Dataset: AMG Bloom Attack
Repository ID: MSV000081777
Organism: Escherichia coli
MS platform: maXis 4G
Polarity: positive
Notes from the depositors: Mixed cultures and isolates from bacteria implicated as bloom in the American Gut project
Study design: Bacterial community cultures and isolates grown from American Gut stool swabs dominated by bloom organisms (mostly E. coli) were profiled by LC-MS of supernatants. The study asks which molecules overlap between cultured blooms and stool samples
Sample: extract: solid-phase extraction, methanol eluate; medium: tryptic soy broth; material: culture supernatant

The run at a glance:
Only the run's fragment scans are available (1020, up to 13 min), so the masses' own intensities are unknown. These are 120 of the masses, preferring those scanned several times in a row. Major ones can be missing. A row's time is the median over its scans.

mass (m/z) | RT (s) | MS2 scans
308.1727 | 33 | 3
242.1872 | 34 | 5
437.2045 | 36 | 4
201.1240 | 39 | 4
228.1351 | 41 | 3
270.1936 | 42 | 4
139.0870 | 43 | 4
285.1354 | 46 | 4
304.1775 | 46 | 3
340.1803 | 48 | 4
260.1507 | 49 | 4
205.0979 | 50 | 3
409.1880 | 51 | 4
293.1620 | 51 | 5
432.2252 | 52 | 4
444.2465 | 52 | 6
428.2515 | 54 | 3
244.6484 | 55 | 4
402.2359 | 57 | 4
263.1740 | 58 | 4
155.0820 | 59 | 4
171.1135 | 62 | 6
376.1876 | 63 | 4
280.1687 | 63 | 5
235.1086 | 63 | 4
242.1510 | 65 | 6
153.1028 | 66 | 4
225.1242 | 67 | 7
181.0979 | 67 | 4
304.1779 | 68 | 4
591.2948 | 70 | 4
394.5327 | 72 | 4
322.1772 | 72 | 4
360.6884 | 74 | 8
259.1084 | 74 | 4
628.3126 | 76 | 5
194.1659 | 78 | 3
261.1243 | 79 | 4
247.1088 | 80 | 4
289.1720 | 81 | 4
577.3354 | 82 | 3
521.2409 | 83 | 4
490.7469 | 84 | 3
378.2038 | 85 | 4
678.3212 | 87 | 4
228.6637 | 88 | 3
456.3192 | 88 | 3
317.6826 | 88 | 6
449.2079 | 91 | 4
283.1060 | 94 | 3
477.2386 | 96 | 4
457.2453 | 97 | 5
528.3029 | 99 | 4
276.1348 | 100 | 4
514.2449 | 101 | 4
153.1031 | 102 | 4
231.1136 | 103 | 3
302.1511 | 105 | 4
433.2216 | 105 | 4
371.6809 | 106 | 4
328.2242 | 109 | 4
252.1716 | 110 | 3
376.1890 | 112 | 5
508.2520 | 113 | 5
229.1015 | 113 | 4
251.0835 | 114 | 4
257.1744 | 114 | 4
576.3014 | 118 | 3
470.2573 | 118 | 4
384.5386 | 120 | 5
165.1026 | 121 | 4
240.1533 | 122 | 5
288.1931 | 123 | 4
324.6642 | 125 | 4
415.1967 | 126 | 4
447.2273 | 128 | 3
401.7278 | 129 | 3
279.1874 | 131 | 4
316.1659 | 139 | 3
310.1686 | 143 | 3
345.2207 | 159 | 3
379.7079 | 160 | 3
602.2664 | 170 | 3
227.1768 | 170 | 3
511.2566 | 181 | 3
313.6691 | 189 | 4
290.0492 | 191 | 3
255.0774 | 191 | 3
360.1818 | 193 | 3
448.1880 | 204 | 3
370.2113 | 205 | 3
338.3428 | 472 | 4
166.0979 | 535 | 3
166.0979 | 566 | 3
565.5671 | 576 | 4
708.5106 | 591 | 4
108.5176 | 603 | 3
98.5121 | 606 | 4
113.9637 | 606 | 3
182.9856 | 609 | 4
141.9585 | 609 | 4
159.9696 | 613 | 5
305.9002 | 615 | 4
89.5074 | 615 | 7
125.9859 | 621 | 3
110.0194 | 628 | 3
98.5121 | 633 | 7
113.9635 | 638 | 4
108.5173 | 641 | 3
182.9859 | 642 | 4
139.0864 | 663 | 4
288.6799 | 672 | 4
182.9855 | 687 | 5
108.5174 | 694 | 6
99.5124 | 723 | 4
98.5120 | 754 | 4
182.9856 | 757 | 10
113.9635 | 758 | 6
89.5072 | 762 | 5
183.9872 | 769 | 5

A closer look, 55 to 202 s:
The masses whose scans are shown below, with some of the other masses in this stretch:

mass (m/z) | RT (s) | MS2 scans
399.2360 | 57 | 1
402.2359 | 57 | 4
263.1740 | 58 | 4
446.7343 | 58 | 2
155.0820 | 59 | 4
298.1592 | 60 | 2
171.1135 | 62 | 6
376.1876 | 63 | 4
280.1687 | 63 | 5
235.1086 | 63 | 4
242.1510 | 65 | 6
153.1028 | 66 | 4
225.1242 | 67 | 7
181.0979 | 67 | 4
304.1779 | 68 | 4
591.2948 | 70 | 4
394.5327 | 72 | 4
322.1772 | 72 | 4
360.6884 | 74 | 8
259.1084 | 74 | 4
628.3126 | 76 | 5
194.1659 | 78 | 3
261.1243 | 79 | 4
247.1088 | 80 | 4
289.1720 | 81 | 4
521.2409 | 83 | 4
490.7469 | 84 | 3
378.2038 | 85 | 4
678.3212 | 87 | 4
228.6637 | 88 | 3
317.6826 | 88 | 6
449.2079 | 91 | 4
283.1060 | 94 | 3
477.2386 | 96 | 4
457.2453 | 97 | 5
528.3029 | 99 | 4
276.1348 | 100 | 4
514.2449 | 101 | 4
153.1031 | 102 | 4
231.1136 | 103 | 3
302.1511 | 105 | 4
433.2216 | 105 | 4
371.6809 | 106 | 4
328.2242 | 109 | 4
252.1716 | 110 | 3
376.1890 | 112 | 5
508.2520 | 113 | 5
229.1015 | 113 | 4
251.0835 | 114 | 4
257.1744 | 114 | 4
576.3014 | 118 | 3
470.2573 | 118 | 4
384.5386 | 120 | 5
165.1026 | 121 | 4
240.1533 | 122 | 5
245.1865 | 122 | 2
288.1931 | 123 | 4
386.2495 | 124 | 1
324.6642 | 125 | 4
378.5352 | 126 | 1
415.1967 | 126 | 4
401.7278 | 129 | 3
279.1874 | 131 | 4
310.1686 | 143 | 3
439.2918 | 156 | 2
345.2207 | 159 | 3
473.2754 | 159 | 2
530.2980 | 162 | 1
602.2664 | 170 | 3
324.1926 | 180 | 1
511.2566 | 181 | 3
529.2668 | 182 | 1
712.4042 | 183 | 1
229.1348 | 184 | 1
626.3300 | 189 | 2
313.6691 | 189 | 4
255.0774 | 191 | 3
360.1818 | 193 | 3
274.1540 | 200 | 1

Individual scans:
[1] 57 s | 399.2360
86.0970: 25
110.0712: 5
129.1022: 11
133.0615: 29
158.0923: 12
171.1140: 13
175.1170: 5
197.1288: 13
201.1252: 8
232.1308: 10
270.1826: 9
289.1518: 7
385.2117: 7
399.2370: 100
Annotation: Best ion formula, uncertain: C17H31N6O5+.
Peaks:
  86.0970 C5H12N+
  110.0712 C5H8N3+
  129.1022 C6H13N2O+
  133.0615 C4H9N2O3+
  158.0923 C6H12N3O2+
  171.1140 C8H15N2O2+
  197.1288 C10H17N2O2+
  201.1252 C9H17N2O3+
  232.1308 C9H18N3O4+
  270.1826 C13H24N3O3+
  289.1518 C11H21N4O5+
  399.2370 C17H31N6O5+ precursor

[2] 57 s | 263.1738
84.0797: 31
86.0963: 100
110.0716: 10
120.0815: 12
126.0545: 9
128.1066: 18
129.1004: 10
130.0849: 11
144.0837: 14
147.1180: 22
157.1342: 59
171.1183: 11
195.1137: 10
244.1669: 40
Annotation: Best ion formula, uncertain: C15H23N2O2+. A better scan would help confirm this.
Peaks:
  84.0797 C5H10N+
  86.0963 C5H12N+
  120.0815 C8H10N+
  126.0545 C6H8NO2+
  128.1066 C7H14NO+
  130.0849 C6H12NO2+
  147.1180 C11H15+
  157.1342 C8H17N2O+
  171.1183 C13H15+
  195.1137 C10H15N2O2+

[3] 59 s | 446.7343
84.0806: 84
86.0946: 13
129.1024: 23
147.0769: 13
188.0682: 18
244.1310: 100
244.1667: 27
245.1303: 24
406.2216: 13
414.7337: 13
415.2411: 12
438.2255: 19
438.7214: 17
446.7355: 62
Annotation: Low-mass fragments fit 84.0806 C5H10N+.

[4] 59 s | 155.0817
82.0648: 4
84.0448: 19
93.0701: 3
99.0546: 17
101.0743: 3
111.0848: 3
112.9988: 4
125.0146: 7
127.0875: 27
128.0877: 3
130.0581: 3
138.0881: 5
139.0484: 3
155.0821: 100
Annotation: Likely formula C7H10N2O2 ([M+H]+, ion C7H11N2O2+).
Peaks:
  82.0648 C5H8N+
  84.0448 C4H6NO+
  99.0546 C4H7N2O+
  127.0875 C6H11N2O+
  155.0821 C7H11N2O2+ precursor

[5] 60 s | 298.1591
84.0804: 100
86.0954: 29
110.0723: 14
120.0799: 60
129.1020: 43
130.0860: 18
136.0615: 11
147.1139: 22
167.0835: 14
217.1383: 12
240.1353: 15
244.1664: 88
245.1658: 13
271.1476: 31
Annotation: Losses from the precursor: HCN to 271.1476. Low-mass fragments fit 86.0954 C5H12N+, 84.0804 C5H10N+.

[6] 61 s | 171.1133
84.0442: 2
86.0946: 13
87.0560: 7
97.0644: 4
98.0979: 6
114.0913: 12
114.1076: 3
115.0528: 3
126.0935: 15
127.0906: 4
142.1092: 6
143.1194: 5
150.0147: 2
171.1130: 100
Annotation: Composition C8H15N2O2+; not identified further. Likely class: Carboxylic acids and derivatives. A better scan would help confirm this.
Peaks:
  84.0442 C4H6NO+
  87.0560 C3H7N2O+
  97.0644 C6H9O+
  98.0979 C6H12N+
  114.0913 C6H12NO+
  143.1194 C7H15N2O+
  171.1130 C8H15N2O2+ precursor

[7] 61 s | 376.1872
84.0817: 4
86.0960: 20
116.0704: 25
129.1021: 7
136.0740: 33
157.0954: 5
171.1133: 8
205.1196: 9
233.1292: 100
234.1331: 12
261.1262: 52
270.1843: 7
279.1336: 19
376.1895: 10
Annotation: Likely Pro-Tyr-Pro, O=C(NC(Cc1ccc(O)cc1)C(=O)N1CCCC1C(=O)O)C1CCCN1 or a close isomer (C19H25N3O5, [M+H]+).
Peaks:
  84.0817 C5H10N+
  86.0960 C5H12N+
  116.0704 C5H10NO2+
  129.1021 C6H13N2O+
  171.1133 C8H15N2O2+
  205.1196 C8H17N2O4+
  233.1292 C13H17N2O2+
  279.1336 C14H19N2O4+
  376.1895 C19H26N3O5+ precursor

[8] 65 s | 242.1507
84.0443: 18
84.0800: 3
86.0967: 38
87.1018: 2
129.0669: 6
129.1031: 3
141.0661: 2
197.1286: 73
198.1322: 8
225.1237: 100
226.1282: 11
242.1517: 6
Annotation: [M+H]+ of C11H19N3O3; a weak lead is CC(C)CC1NC(=O)C(CCC(N)=O)NC1=O or something close to it. Likely class: Carboxylic acids and derivatives.
Peaks:
  84.0443 C4H6NO+
  86.0967 C5H12N+
  129.0669 C5H9N2O2+
  197.1286 C10H17N2O2+
  225.1237 C11H17N2O3+
  242.1517 C11H20N3O3+ precursor

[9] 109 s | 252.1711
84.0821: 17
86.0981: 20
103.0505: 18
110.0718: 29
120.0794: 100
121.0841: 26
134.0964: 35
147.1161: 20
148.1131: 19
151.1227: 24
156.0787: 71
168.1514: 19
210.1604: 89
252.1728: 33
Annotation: Losses from the precursor: C2H2O to 210.1604. Low-mass fragments fit 148.1131 C10H14N+, 86.0981 C5H12N+, 84.0821 C5H10N+. Ranked ion formulas (unconfirmed): C13H22N3O2+, score 0.42.

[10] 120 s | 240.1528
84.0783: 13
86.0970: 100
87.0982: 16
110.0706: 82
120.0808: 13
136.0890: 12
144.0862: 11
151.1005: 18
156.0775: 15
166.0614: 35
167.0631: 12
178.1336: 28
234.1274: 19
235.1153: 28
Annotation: Low-mass fragments fit 86.0970 C5H12N+.

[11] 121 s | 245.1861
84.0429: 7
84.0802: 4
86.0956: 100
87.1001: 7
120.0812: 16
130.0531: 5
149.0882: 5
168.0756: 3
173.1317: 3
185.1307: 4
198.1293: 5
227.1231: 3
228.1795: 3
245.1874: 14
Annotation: Likely formula C12H24N2O3 ([M+H]+, ion C12H25N2O3+). Likely class: Carboxylic acids and derivatives. A better scan would help confirm this.
Ranked candidates for C12H24N2O3 [M+H]+:
  0.06 Leucylleucine, CC(C)CC(N)C(=O)NC(CC(C)C)C(=O)O
  0.05 H-Leu-Ile-OH, CCC(C)C(NC(=O)C(N)CC(C)C)C(=O)O
  0.89 something else
Peaks:
  86.0956 C5H12N+
  120.0812 C8H10N+
  245.1874 C12H25N2O3+ precursor

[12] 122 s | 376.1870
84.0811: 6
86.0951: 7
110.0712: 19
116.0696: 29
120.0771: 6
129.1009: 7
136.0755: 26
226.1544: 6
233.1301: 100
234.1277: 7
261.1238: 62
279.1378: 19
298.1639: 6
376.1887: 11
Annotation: [M+H]+ of C19H25N3O5; a weak lead is Pro-Tyr-Pro, O=C(NC(Cc1ccc(O)cc1)C(=O)N1CCCC1C(=O)O)C1CCCN1 or something close to it.
Ranked candidates for C19H25N3O5 [M+H]+:
  0.42 Pro-Tyr-Pro, O=C(NC(Cc1ccc(O)cc1)C(=O)N1CCCC1C(=O)O)C1CCCN1
  0.04 Tyr-Pro-Pro, NC(Cc1ccc(O)cc1)C(=O)N1CCCC1C(=O)N1CCCC1C(=O)O
  0.54 something else
Peaks:
  84.0811 C5H10N+
  86.0951 C5H12N+
  110.0712 C5H8N3+
  116.0696 C5H10NO2+
  120.0771 C3H10N3O2+
  129.1009 C6H13N2O+
  136.0755 C8H10NO+
  226.1544 C11H20N3O2+
  233.1301 C13H17N2O2+
  234.1277 C17H16N+
  261.1238 C14H17N2O3+
  298.1639 C15H24NO5+
  376.1887 C19H26N3O5+ precursor

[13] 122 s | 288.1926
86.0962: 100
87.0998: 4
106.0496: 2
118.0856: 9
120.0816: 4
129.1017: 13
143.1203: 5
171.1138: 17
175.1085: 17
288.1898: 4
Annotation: [M+H]+ of C13H25N3O4; a weak lead is Ile-Gly-Val, CCC(C)C(N)C(=O)NCC(=O)NC(C(=O)O)C(C)C or something close to it. Likely class: Polypeptides.
Peaks:
  86.0962 C5H12N+
  118.0856 C5H12NO2+
  129.1017 C6H13N2O+
  171.1138 C8H15N2O2+
  175.1085 C7H15N2O3+
  288.1898 C13H26N3O4+ precursor

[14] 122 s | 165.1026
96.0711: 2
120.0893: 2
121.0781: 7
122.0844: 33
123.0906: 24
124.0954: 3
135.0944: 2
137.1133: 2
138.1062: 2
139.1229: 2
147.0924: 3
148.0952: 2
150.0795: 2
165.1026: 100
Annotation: Likely formula C9H12N2O ([M+H]+, ion C9H13N2O+). Likely class: Diazines. A better scan would help confirm this.
Peaks:
  123.0906 C7H11N2+
  147.0924 C9H11N2+
  165.1026 C9H13N2O+ precursor

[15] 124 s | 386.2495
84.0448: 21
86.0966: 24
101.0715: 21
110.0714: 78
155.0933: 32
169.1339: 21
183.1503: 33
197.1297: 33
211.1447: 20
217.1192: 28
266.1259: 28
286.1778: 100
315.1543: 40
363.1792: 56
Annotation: Low-mass fragments fit 101.0715 C4H9N2O+, 86.0966 C5H12N+, 84.0448 C4H6NO+.

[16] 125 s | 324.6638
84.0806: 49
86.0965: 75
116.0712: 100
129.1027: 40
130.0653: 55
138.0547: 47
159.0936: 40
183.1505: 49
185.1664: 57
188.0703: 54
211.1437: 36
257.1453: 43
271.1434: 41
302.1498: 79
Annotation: Low-mass fragments fit 116.0712 C5H10NO2+, 86.0965 C5H12N+, 84.0806 C5H10N+.

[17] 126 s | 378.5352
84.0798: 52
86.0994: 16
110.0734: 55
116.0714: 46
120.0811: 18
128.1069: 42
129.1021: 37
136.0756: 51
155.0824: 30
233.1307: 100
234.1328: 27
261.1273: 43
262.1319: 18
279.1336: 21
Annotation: Low-mass fragments fit 116.0714 C5H10NO2+, 84.0798 C5H10N+.

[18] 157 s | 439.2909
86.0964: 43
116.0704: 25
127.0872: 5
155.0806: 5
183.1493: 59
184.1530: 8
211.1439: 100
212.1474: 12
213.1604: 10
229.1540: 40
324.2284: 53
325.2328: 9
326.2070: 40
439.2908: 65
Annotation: Likely formula C22H38N4O5 ([M+H]+, ion C22H39N4O5+).
Ranked candidates for C22H38N4O5 [M+H]+:
  0.07 CC(C)CC(N)C(=O)N1CCCC1C(=O)NC(CC(C)C)C(=O)N1CCCC1C(=O)O (in silico)
  0.04 CCC(C)C(N)C(=O)N1CCCC1C(=O)NC(CC(C)C)C(=O)N1CCCC1C(=O)O (in silico)
  0.03 CCC(C)C(NC(=O)C1CCCN1C(=O)C(N)CC(C)C)C(=O)N1CCCC1C(=O)O (in silico)
  0.86 something else
Peaks:
  86.0964 C5H12N+
  116.0704 C5H10NO2+
  127.0872 C6H11N2O+
  155.0806 C7H11N2O2+
  183.1493 C10H19N2O+
  211.1439 C11H19N2O2+
  213.1604 C11H21N2O2+
  229.1540 C11H21N2O3+
  324.2284 C17H30N3O3+
  326.2070 C16H28N3O4+
  439.2908 C22H39N4O5+ precursor

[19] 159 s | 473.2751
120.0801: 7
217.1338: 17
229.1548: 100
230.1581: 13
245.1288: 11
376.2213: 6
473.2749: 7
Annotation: Likely formula C25H36N4O5 ([M+H]+, ion C25H37N4O5+). Likely class: Polypeptides.
Ranked candidates for C25H36N4O5 [M+H]+:
  0.19 CCC(C)C(NC(=O)C1CCCN1C(=O)C(Cc1ccccc1)NC(=O)C1CCCN1)C(=O)O (in silico)
  0.03 CC(C)CC(NC(=O)C1CCCN1C(=O)C(Cc1ccccc1)NC(=O)C1CCCN1)C(=O)O (in silico)
  0.78 something else
Peaks:
  120.0801 C8H10N+
  217.1338 C13H17N2O+
  229.1548 C11H21N2O3+
  245.1288 C14H17N2O2+
  376.2213 C20H30N3O4+
  473.2749 C25H37N4O5+ precursor

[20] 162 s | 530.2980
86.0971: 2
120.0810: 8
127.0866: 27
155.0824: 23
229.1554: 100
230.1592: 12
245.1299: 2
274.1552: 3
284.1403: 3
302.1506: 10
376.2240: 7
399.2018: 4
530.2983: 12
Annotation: Likely formula C27H39N5O6 ([M+H]+, ion C27H40N5O6+). Likely class: Polypeptides.
Ranked candidates for C27H39N5O6 [M+H]+:
  0.49 CCC(C)C(NC(=O)C1CCCN1C(=O)C(Cc1ccccc1)NC(=O)C1CCCN1C(=O)CN)C(=O)O
  0.21 CC(C)CC(NC(=O)C1CCCN1C(=O)C(Cc1ccccc1)NC(=O)C1CCCN1C(=O)CN)C(=O)O
  0.30 something else
Peaks:
  120.0810 C8H10N+
  127.0866 C6H11N2O+
  155.0824 C7H11N2O2+
  229.1554 C11H21N2O3+
  302.1506 C16H20N3O3+
  530.2983 C27H40N5O6+ precursor

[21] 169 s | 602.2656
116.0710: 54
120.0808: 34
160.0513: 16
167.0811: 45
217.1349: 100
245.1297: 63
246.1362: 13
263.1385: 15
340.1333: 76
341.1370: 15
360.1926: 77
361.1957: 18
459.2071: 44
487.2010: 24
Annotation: Likely formula C29H39N5O7S ([M+H]+, ion C29H40N5O7S+). Likely class: Polypeptides.
Ranked candidates for C29H39N5O7S [M+H]+:
  0.21 CSCCC(NC(=O)C1CCC(=O)N1)C(=O)N1CCCC1C(=O)NC(Cc1ccccc1)C(=O)N1CCCC1C(=O)O (in silico)
  0.79 something else
Peaks:
  116.0710 C5H10NO2+
  120.0808 C8H10N+
  160.0513 C8H6N3O+
  167.0811 C8H11N2O2+
  217.1349 C13H17N2O+
  245.1297 C14H17N2O2+
  263.1385 C14H19N2O3+

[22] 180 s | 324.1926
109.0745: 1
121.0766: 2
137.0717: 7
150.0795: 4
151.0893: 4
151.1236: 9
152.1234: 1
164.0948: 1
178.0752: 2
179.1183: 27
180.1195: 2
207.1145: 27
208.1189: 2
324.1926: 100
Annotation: Likely formula C16H25N3O4 ([M+H]+, ion C16H26N3O4+). Likely class: Carboxylic acids and derivatives.
Peaks:
  121.0766 C7H9N2+
  137.0717 C7H9N2O+
  151.1236 C9H15N2+
  179.1183 C10H15N2O+
  207.1145 C11H15N2O2+
  324.1926 C16H26N3O4+ precursor

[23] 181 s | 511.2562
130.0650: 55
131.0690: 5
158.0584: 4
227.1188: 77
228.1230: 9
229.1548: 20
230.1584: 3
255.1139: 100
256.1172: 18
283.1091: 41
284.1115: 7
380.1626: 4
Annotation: Likely formula C27H34N4O6 ([M+H]+, ion C27H35N4O6+).
Peaks:
  130.0650 C9H8N+
  227.1188 C14H15N2O+
  229.1548 C11H21N2O3+
  255.1139 C15H15N2O2+
  283.1091 C16H15N2O3+

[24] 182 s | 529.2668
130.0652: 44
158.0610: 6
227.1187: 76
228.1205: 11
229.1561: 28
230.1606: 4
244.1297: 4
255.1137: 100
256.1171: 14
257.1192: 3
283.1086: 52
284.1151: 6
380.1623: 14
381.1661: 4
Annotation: Composition C27H37N4O7+; not identified further. This ion alone may not settle the call.
Peaks:
  130.0652 C9H8N+
  158.0610 C10H8NO+
  227.1187 C14H15N2O+
  229.1561 C11H21N2O3+
  255.1137 C15H15N2O2+
  283.1086 C16H15N2O3+
  284.1151 C13H18NO6+

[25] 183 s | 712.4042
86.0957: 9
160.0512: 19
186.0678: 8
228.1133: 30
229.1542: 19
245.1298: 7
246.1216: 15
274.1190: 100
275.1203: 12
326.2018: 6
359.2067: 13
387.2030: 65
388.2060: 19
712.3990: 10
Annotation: Low-mass fragments fit 86.0957 C5H12N+.

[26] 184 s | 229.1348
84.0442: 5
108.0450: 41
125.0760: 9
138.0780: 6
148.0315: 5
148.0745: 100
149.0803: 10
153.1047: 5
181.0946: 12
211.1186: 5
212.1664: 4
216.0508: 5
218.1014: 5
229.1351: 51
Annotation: Likely formula C14H16N2O ([M+H]+, ion C14H17N2O+).
Peaks:
  84.0442 C4H6NO+
  108.0450 C6H6NO+
  148.0745 C9H10NO+
  229.1351 C14H17N2O+ precursor

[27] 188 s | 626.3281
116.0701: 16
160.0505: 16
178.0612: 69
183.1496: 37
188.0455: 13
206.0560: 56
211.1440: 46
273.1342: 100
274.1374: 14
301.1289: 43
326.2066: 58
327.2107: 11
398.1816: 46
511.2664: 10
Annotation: Likely formula C31H43N7O7 ([M+H]+, ion C31H44N7O7+). Likely class: Carboxylic acids and derivatives.
Peaks:
  116.0701 C5H10NO2+
  160.0505 C8H6N3O+
  178.0612 C8H8N3O2+
  183.1496 C10H19N2O+
  188.0455 C9H6N3O2+
  206.0560 C9H8N3O3+
  211.1440 C11H19N2O2+

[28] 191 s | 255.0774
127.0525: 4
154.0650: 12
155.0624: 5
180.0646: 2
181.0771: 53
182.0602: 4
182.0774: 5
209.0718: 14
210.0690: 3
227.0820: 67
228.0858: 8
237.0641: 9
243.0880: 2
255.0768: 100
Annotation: Composition C14H11N2O3+; not identified further.
Peaks:
  154.0650 C11H8N+
  181.0771 C12H9N2+
  182.0602 C12H8NO+
  209.0718 C13H9N2O+
  227.0820 C13H11N2O2+
  237.0641 C14H9N2O2+
  255.0768 C14H11N2O3+ precursor

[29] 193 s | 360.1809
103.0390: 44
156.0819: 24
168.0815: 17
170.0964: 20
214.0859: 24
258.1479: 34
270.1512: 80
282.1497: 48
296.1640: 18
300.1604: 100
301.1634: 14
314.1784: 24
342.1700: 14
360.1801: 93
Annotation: Likely formula C20H25NO5 ([M+H]+, ion C20H26NO5+).
Peaks:
  103.0390 C4H7O3+
  156.0819 C11H10N+
  168.0815 C12H10N+
  170.0964 C12H12N+
  214.0859 C13H12NO2+
  258.1479 C16H20NO2+
  270.1512 C17H20NO2+
  282.1497 C18H20NO2+
  296.1640 C19H22NO2+
  300.1604 C18H22NO3+
  314.1784 C19H24NO3+
  342.1700 C20H24NO4+

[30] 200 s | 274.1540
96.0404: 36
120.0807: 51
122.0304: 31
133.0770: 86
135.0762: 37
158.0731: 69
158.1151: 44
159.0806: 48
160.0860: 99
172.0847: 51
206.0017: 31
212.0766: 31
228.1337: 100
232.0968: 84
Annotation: Unassigned.

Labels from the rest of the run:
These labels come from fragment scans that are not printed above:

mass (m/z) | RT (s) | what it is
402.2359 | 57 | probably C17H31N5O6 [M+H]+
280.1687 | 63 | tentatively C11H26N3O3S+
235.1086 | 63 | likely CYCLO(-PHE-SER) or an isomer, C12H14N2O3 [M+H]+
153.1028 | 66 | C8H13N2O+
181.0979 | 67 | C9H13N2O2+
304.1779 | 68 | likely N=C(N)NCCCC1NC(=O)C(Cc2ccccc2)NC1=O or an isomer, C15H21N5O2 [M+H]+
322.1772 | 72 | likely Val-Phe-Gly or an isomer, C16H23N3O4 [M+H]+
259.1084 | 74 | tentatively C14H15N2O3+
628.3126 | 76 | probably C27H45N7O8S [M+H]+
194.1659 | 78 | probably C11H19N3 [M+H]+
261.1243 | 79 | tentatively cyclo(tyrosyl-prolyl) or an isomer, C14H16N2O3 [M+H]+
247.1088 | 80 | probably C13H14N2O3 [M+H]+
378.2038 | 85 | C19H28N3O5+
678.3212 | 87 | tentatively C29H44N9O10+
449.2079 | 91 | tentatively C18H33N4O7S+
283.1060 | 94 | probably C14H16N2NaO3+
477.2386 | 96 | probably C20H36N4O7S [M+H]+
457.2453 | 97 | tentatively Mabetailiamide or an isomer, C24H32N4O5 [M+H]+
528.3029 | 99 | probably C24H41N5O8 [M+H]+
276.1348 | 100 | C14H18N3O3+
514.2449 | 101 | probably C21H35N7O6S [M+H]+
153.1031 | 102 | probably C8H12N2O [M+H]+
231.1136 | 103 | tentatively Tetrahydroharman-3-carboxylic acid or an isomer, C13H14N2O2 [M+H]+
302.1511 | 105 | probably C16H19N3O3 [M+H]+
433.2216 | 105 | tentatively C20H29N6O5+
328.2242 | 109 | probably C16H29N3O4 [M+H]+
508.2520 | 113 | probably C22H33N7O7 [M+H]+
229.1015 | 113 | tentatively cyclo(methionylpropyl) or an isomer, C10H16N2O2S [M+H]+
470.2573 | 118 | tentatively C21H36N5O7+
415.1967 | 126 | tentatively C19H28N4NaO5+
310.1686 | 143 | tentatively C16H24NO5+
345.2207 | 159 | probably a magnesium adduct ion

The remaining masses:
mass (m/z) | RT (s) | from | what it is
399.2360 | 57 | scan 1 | tentatively C17H31N6O5+
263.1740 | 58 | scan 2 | tentatively C15H23N2O2+
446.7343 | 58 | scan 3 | not assigned
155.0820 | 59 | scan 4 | probably C7H10N2O2 [M+H]+
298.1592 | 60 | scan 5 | not assigned
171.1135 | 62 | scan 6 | probably C8H15N2O2+
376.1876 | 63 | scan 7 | likely Pro-Tyr-Pro or an isomer, C19H25N3O5 [M+H]+
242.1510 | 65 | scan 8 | tentatively CC(C)CC1NC(=O)C(CCC(N)=O)NC1=O or an isomer, C11H19N3O3 [M+H]+
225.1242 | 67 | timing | probably [M+H-NH3]+ of the molecule that gives 242.1510 (tentatively CC(C)CC1NC(=O)C(CCC(N)=O)NC1=O or an isomer)
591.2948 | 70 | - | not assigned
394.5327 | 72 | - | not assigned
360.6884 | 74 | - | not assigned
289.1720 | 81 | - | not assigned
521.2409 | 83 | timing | probably [2M+H]+ of the molecule that gives 261.1243 (tentatively cyclo(tyrosyl-prolyl) or an isomer)
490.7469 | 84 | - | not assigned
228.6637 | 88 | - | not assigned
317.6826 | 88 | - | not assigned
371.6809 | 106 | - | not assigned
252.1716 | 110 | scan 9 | not assigned
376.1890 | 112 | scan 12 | tentatively Pro-Tyr-Pro or an isomer, C19H25N3O5 [M+H]+
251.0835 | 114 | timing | probably [M+Na]+ of the molecule that gives 229.1015 (tentatively cyclo(methionylpropyl) or an isomer)
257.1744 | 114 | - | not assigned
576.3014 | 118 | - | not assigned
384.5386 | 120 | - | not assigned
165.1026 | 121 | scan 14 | probably C9H12N2O [M+H]+
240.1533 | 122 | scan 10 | not assigned
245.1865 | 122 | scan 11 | probably C12H24N2O3 [M+H]+
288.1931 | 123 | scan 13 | tentatively Ile-Gly-Val or an isomer, C13H25N3O4 [M+H]+
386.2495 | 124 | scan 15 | not assigned
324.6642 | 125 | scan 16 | not assigned
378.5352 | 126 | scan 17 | not assigned
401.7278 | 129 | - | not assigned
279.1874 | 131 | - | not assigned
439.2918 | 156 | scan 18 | probably C22H38N4O5 [M+H]+
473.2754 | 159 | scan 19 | probably C25H36N4O5 [M+H]+
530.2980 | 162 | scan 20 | probably C27H39N5O6 [M+H]+
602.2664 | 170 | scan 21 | probably C29H39N5O7S [M+H]+
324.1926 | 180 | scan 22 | probably C16H25N3O4 [M+H]+
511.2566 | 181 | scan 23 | probably C27H34N4O6 [M+H]+
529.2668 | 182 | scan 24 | probably C27H37N4O7+
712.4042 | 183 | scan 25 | not assigned
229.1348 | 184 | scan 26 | probably C14H16N2O [M+H]+
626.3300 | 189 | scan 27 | probably C31H43N7O7 [M+H]+
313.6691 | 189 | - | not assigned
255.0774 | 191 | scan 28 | C14H11N2O3+
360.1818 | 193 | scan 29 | probably C20H25NO5 [M+H]+
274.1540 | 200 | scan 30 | not assigned

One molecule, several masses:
- At 65 s, 2 masses probably come from one molecule, tentatively CC(C)CC1NC(=O)C(CCC(N)=O)NC1=O or an isomer (C11H19N3O3): 242.1510 [M+H]+ and 225.1242 [M+H-NH3]+.
- At 79 s, 2 masses probably come from one molecule, tentatively cyclo(tyrosyl-prolyl) or an isomer (C14H16N2O3): 261.1243 [M+H]+ and 521.2409 [2M+H]+.
- At 113 s, 2 masses probably come from one molecule, tentatively cyclo(methionylpropyl) or an isomer (C10H16N2O2S): 229.1015 [M+H]+ and 251.0835 [M+Na]+.